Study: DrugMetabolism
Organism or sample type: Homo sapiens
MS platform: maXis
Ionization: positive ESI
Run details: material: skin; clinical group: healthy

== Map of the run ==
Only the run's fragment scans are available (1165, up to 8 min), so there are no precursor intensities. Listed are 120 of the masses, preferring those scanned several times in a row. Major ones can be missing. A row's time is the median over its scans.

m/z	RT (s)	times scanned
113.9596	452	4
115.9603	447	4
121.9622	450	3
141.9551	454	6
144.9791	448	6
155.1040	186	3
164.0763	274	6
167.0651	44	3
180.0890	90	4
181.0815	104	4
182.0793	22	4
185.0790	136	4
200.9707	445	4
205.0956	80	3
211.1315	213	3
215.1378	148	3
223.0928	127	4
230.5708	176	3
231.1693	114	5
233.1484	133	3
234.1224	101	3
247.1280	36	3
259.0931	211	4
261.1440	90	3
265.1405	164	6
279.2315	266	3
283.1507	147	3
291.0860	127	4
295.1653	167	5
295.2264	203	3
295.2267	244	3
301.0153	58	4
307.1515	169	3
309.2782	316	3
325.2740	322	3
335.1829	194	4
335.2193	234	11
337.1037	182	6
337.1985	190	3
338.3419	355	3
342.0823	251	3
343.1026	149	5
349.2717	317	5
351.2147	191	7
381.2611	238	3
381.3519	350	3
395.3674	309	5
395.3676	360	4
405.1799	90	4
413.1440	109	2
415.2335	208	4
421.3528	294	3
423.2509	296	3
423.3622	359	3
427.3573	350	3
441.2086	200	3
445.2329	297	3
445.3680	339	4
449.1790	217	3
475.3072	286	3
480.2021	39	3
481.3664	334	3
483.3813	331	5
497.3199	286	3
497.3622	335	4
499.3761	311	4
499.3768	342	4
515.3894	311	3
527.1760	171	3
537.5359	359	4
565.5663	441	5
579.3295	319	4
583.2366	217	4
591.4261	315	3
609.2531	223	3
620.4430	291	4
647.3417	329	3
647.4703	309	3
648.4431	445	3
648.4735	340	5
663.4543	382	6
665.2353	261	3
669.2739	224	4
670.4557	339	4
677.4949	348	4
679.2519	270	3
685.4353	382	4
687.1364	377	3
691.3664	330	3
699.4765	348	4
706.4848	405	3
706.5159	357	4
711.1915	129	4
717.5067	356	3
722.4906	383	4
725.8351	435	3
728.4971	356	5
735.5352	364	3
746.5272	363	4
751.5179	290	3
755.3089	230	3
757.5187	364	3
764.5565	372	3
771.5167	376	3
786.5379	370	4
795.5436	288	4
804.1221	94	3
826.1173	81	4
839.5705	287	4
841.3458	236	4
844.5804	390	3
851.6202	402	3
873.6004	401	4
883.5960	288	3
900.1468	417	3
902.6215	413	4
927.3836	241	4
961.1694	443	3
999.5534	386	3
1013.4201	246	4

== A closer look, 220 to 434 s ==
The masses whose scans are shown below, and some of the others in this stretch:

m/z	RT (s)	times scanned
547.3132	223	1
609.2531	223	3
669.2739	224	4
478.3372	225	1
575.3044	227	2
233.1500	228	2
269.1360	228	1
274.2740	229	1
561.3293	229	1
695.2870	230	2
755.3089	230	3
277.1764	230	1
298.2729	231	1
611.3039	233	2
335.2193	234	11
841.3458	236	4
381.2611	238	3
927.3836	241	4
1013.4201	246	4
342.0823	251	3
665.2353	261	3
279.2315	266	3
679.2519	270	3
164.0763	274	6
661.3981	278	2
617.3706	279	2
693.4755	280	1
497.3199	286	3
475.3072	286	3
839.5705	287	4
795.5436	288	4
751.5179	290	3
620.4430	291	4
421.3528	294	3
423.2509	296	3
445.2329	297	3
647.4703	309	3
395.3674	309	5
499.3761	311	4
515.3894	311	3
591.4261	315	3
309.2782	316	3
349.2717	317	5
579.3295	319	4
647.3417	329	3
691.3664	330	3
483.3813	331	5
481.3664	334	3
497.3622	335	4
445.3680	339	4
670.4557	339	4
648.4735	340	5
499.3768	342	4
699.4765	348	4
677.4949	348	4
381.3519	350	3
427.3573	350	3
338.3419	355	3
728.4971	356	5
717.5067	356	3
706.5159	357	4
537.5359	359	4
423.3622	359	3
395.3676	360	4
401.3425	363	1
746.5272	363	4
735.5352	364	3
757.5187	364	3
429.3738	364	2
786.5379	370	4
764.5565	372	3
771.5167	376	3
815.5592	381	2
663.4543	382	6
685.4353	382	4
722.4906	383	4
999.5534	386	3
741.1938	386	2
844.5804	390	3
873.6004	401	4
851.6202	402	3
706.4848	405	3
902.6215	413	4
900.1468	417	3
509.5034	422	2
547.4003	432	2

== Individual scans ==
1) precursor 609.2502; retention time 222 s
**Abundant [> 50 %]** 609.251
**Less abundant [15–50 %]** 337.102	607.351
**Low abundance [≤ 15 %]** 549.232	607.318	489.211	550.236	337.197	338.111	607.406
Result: Ion formula probably C28H42NaO13+. This scan alone may not settle the call.

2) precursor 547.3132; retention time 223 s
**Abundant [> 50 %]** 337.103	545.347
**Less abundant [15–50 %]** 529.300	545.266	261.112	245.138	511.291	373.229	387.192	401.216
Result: Mass differences fit H2O to 529.300, 2 H2O to 511.291.

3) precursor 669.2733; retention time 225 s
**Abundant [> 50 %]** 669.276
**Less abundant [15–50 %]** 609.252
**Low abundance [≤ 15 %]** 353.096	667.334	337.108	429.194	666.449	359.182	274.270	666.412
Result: Mass differences fit C2H4O2 to 609.252.

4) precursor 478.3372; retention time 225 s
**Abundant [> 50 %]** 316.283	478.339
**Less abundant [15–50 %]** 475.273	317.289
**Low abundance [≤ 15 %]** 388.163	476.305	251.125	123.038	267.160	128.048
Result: A weak lead: HexCer 18:0;O2, C24H47NO8, [M+H]+.

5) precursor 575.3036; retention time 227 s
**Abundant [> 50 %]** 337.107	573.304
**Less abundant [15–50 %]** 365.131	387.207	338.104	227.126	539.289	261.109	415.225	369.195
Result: Ion formula probably C28H47O12+. This scan alone may not settle the call. Some main peaks are unassigned, so the spectrum may be mixed.

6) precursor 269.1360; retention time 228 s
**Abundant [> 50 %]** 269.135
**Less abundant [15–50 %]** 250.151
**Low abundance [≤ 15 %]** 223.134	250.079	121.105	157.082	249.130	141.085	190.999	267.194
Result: Ion formula probably C14H21O5+. This scan alone may not settle the call.

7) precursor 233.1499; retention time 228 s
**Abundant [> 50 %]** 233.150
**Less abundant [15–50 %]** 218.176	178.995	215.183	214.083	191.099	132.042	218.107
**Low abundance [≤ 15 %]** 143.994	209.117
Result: Ion formula probably C13H22NaO2+. Another ion of the same compound would help confirm this.

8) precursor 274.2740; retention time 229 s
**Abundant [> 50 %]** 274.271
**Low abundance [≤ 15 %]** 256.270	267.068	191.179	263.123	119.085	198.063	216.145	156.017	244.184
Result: Ion formula probably C16H36NO2+. This scan alone may not settle the call.

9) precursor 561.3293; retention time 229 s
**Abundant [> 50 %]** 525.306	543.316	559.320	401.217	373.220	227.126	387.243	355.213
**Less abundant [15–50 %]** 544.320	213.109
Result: C28H49O11+; most likely C28H48O11 as [M+H]+. No structure assigned. This scan alone may not settle the call.
Peaks:
  543.316 C28H47O10+ loss of H2O
  525.306 C28H45O9+ loss of 2 H2O
  401.217 C20H33O8+ loss of C8H16O3
  373.220 C19H33O7+ loss of C9H16O4
  355.213 C19H31O6+
  227.126 C12H19O4+

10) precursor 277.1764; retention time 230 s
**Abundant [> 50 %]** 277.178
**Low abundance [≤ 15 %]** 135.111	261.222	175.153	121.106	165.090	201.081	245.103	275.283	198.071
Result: Ion formula probably C15H26NaO3+. This scan alone may not settle the call.

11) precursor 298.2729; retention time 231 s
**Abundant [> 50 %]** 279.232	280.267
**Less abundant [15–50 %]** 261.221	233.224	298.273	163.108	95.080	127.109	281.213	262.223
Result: Ion formula probably C18H36NO2+. Some main peaks are unassigned, so the spectrum may be mixed.

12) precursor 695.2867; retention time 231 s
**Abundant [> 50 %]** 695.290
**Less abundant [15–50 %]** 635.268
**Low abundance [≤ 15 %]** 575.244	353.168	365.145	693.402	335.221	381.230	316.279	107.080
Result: Ion formula probably C32H48NaO15+. This scan alone may not settle the call.
Peaks:
  695.290 C32H48NaO15+ (precursor)
  365.145 C15H25O10+
  353.168 C20H26NaO4+

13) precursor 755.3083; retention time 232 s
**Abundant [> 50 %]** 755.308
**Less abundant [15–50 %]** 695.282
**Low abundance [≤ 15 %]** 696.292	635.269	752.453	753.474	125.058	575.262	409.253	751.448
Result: Ion formula probably C34H52NaO17+. This scan alone may not settle the call.
Peaks:
  755.308 C34H52NaO17+ (precursor)
  695.282 C32H48NaO15+ loss of C2H4O2

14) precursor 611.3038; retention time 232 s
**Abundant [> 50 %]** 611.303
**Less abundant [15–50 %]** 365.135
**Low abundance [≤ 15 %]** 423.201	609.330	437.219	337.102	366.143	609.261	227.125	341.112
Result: The ion is C29H48NaO12+. Another ion of the same compound would help confirm this.

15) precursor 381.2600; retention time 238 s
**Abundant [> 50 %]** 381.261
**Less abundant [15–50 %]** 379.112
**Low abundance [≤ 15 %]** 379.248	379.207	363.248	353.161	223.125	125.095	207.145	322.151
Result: Mass differences fit H2O to 363.248.

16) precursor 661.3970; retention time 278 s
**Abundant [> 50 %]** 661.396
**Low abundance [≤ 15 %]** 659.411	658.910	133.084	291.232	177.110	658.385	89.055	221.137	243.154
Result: Ion formula probably C30H61O15+.

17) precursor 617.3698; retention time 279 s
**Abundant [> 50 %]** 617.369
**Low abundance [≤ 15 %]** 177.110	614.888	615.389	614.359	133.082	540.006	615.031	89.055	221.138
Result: Ion formula probably C28H57O14+. This scan alone may not settle the call.

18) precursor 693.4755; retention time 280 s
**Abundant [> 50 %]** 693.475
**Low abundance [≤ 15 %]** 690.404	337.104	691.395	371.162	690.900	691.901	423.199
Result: Ion formula probably C34H70NaO12+. This scan alone may not settle the call.

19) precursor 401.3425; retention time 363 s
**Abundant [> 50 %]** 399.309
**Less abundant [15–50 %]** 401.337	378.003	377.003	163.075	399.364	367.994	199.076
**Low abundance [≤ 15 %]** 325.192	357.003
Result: The ion is C27H45O2+. This scan alone may not settle the call. Some main peaks are unassigned, so the spectrum may be mixed.

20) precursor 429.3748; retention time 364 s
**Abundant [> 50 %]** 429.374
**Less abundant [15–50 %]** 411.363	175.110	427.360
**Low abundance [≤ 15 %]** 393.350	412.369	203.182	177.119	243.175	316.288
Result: Ion formula probably C29H49O2+.
Peaks:
  429.374 C29H49O2+ (precursor)
  411.363 C29H47O+ loss of H2O
  393.350 C29H45+ loss of 2 H2O
  243.175 C17H23O+ loss of C12H26O
  175.110 C12H15O+

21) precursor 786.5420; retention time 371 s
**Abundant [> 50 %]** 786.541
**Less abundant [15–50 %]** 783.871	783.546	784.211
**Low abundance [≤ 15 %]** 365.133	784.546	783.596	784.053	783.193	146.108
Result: Ion formula probably C46H77NO7P+. Another ion of the same compound would help confirm this.

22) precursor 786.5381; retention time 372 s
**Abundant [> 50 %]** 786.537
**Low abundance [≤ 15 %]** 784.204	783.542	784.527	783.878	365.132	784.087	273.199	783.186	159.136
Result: Ion formula probably C46H77NO7P+. Another ion of the same compound would help confirm this.

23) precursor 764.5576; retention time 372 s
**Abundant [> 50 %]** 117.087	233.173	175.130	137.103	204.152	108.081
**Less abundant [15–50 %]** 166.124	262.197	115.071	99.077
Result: Ion formula probably C42H79NNaO9+. Another ion of the same compound would help confirm this.

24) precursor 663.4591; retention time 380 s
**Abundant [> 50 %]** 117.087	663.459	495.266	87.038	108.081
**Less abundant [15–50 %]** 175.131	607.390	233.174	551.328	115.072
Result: Mass differences fit C4H8 to 607.390. By mass alone: 108.081 C7H10N+.

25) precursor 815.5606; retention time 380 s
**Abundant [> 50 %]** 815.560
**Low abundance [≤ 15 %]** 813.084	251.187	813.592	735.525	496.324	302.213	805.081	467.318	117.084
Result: Ion formula probably C46H81NaO8P+. Another ion of the same compound would help confirm this.

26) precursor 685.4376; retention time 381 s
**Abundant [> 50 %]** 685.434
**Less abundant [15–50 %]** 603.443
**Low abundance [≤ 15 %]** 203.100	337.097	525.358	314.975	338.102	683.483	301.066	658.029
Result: The ion is C42H63NaO4P+. Another ion of the same compound would help confirm this.

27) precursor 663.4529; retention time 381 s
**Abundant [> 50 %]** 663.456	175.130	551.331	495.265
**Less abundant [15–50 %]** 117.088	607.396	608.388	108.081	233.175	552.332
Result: The ion is C42H64O4P+. This scan alone may not settle the call.

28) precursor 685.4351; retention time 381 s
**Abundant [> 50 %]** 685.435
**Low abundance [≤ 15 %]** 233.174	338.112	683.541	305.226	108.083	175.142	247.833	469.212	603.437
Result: The ion is C42H63NaO4P+. Another ion of the same compound would help confirm this.

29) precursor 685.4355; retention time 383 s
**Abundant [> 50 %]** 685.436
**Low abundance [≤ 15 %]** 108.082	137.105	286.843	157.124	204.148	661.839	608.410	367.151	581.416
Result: The ion is C42H63NaO4P+. Another ion of the same compound would help confirm this.

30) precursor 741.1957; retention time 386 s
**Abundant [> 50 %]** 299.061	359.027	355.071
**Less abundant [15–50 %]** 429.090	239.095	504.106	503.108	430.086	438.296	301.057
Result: Likely siloxane background ion. This scan alone may not settle the call.

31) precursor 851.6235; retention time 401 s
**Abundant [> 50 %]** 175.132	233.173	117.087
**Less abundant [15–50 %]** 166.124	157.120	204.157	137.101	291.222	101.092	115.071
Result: Ion formula probably C48H88N2O8P+. Another ion of the same compound would help confirm this.
Peaks:
  233.173 C12H25O4+
  204.157 C10H22NO3+
  175.132 C9H19O3+

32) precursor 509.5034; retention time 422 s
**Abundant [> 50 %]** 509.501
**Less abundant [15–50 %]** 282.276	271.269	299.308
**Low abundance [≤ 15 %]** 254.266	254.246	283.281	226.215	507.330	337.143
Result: The ion is C32H65N2O2+. This scan alone may not settle the call.

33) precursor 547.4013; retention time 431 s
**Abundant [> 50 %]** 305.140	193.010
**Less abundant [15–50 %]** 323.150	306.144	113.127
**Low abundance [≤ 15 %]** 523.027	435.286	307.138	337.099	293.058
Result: C33H55O6+; most likely C33H54O6 as [M+H]+. No structure assigned. Class: Benzene and substituted derivatives.
Peaks:
  323.150 C17H23O6+
  305.140 C17H21O5+
  193.010 C9H5O5+

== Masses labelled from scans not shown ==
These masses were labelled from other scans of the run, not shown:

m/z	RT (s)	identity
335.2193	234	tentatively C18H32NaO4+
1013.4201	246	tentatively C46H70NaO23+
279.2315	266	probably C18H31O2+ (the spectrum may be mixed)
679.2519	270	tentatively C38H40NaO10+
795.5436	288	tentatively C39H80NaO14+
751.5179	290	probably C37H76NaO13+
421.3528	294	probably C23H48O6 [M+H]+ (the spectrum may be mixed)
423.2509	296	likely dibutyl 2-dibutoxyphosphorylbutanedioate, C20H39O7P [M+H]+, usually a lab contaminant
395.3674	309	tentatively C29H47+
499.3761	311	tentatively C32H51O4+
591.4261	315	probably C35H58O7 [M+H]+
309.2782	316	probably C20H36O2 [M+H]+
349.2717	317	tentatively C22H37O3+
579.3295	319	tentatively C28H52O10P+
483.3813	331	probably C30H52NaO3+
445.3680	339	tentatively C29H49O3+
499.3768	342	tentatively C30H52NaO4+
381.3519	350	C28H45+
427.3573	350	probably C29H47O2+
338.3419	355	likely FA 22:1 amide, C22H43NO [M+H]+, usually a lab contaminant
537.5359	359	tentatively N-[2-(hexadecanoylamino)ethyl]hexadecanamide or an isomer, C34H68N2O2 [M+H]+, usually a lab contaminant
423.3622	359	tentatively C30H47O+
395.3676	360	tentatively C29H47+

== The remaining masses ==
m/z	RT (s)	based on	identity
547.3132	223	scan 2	unassigned
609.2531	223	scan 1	tentatively C28H42NaO13+
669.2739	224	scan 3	unassigned
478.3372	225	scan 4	tentatively HexCer 18:0;O2, C24H47NO8 [M+H]+
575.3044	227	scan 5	tentatively C28H47O12+ (the spectrum may be mixed)
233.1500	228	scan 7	tentatively C13H22NaO2+
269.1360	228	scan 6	tentatively C14H21O5+
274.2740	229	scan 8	tentatively C16H36NO2+
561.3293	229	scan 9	probably C28H48O11 [M+H]+
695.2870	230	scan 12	tentatively C32H48NaO15+
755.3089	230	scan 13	tentatively C34H52NaO17+
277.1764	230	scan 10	tentatively C15H26NaO3+
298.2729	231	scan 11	tentatively C18H36NO2+ (the spectrum may be mixed)
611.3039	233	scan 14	probably C29H48NaO12+
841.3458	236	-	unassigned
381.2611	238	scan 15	unassigned
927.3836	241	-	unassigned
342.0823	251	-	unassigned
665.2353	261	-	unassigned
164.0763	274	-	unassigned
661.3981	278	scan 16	tentatively C30H61O15+, in a PEG-type series, so probably a contaminant
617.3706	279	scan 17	tentatively C28H57O14+, in a PEG-type series, so probably a contaminant
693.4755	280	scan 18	tentatively C34H70NaO12+
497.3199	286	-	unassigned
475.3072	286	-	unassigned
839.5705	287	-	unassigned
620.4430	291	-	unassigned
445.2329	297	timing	probably [M+Na]+ of the molecule that gives 423.2509 (likely dibutyl 2-dibutoxyphosphorylbutanedioate), usually a lab contaminant
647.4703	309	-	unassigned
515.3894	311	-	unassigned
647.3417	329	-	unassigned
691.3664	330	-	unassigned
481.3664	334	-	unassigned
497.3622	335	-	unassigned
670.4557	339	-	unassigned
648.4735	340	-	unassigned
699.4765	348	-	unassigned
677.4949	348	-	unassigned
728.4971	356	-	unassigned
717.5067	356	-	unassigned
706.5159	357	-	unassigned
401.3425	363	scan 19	probably C27H45O2+ (the spectrum may be mixed)
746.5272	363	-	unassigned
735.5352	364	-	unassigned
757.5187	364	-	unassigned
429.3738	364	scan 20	tentatively C29H49O2+
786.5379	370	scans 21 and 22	tentatively C46H77NO7P+
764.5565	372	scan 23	tentatively C42H79NNaO9+
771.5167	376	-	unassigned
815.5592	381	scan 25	tentatively C46H81NaO8P+
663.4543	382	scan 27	probably C42H64O4P+
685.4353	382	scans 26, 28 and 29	probably C42H63NaO4P+
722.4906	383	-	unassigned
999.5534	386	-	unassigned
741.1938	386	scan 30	probably a siloxane background ion
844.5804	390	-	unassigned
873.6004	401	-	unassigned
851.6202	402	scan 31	tentatively C48H88N2O8P+
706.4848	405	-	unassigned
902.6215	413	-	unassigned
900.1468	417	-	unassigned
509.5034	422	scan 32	probably C32H65N2O2+
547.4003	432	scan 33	probably C33H54O6 [M+H]+

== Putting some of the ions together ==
- At 296 s, 2 masses probably come from one molecule, likely dibutyl 2-dibutoxyphosphorylbutanedioate (C20H39O7P), usually a lab contaminant: 423.2509 [M+H]+ and 445.2329 [M+Na]+.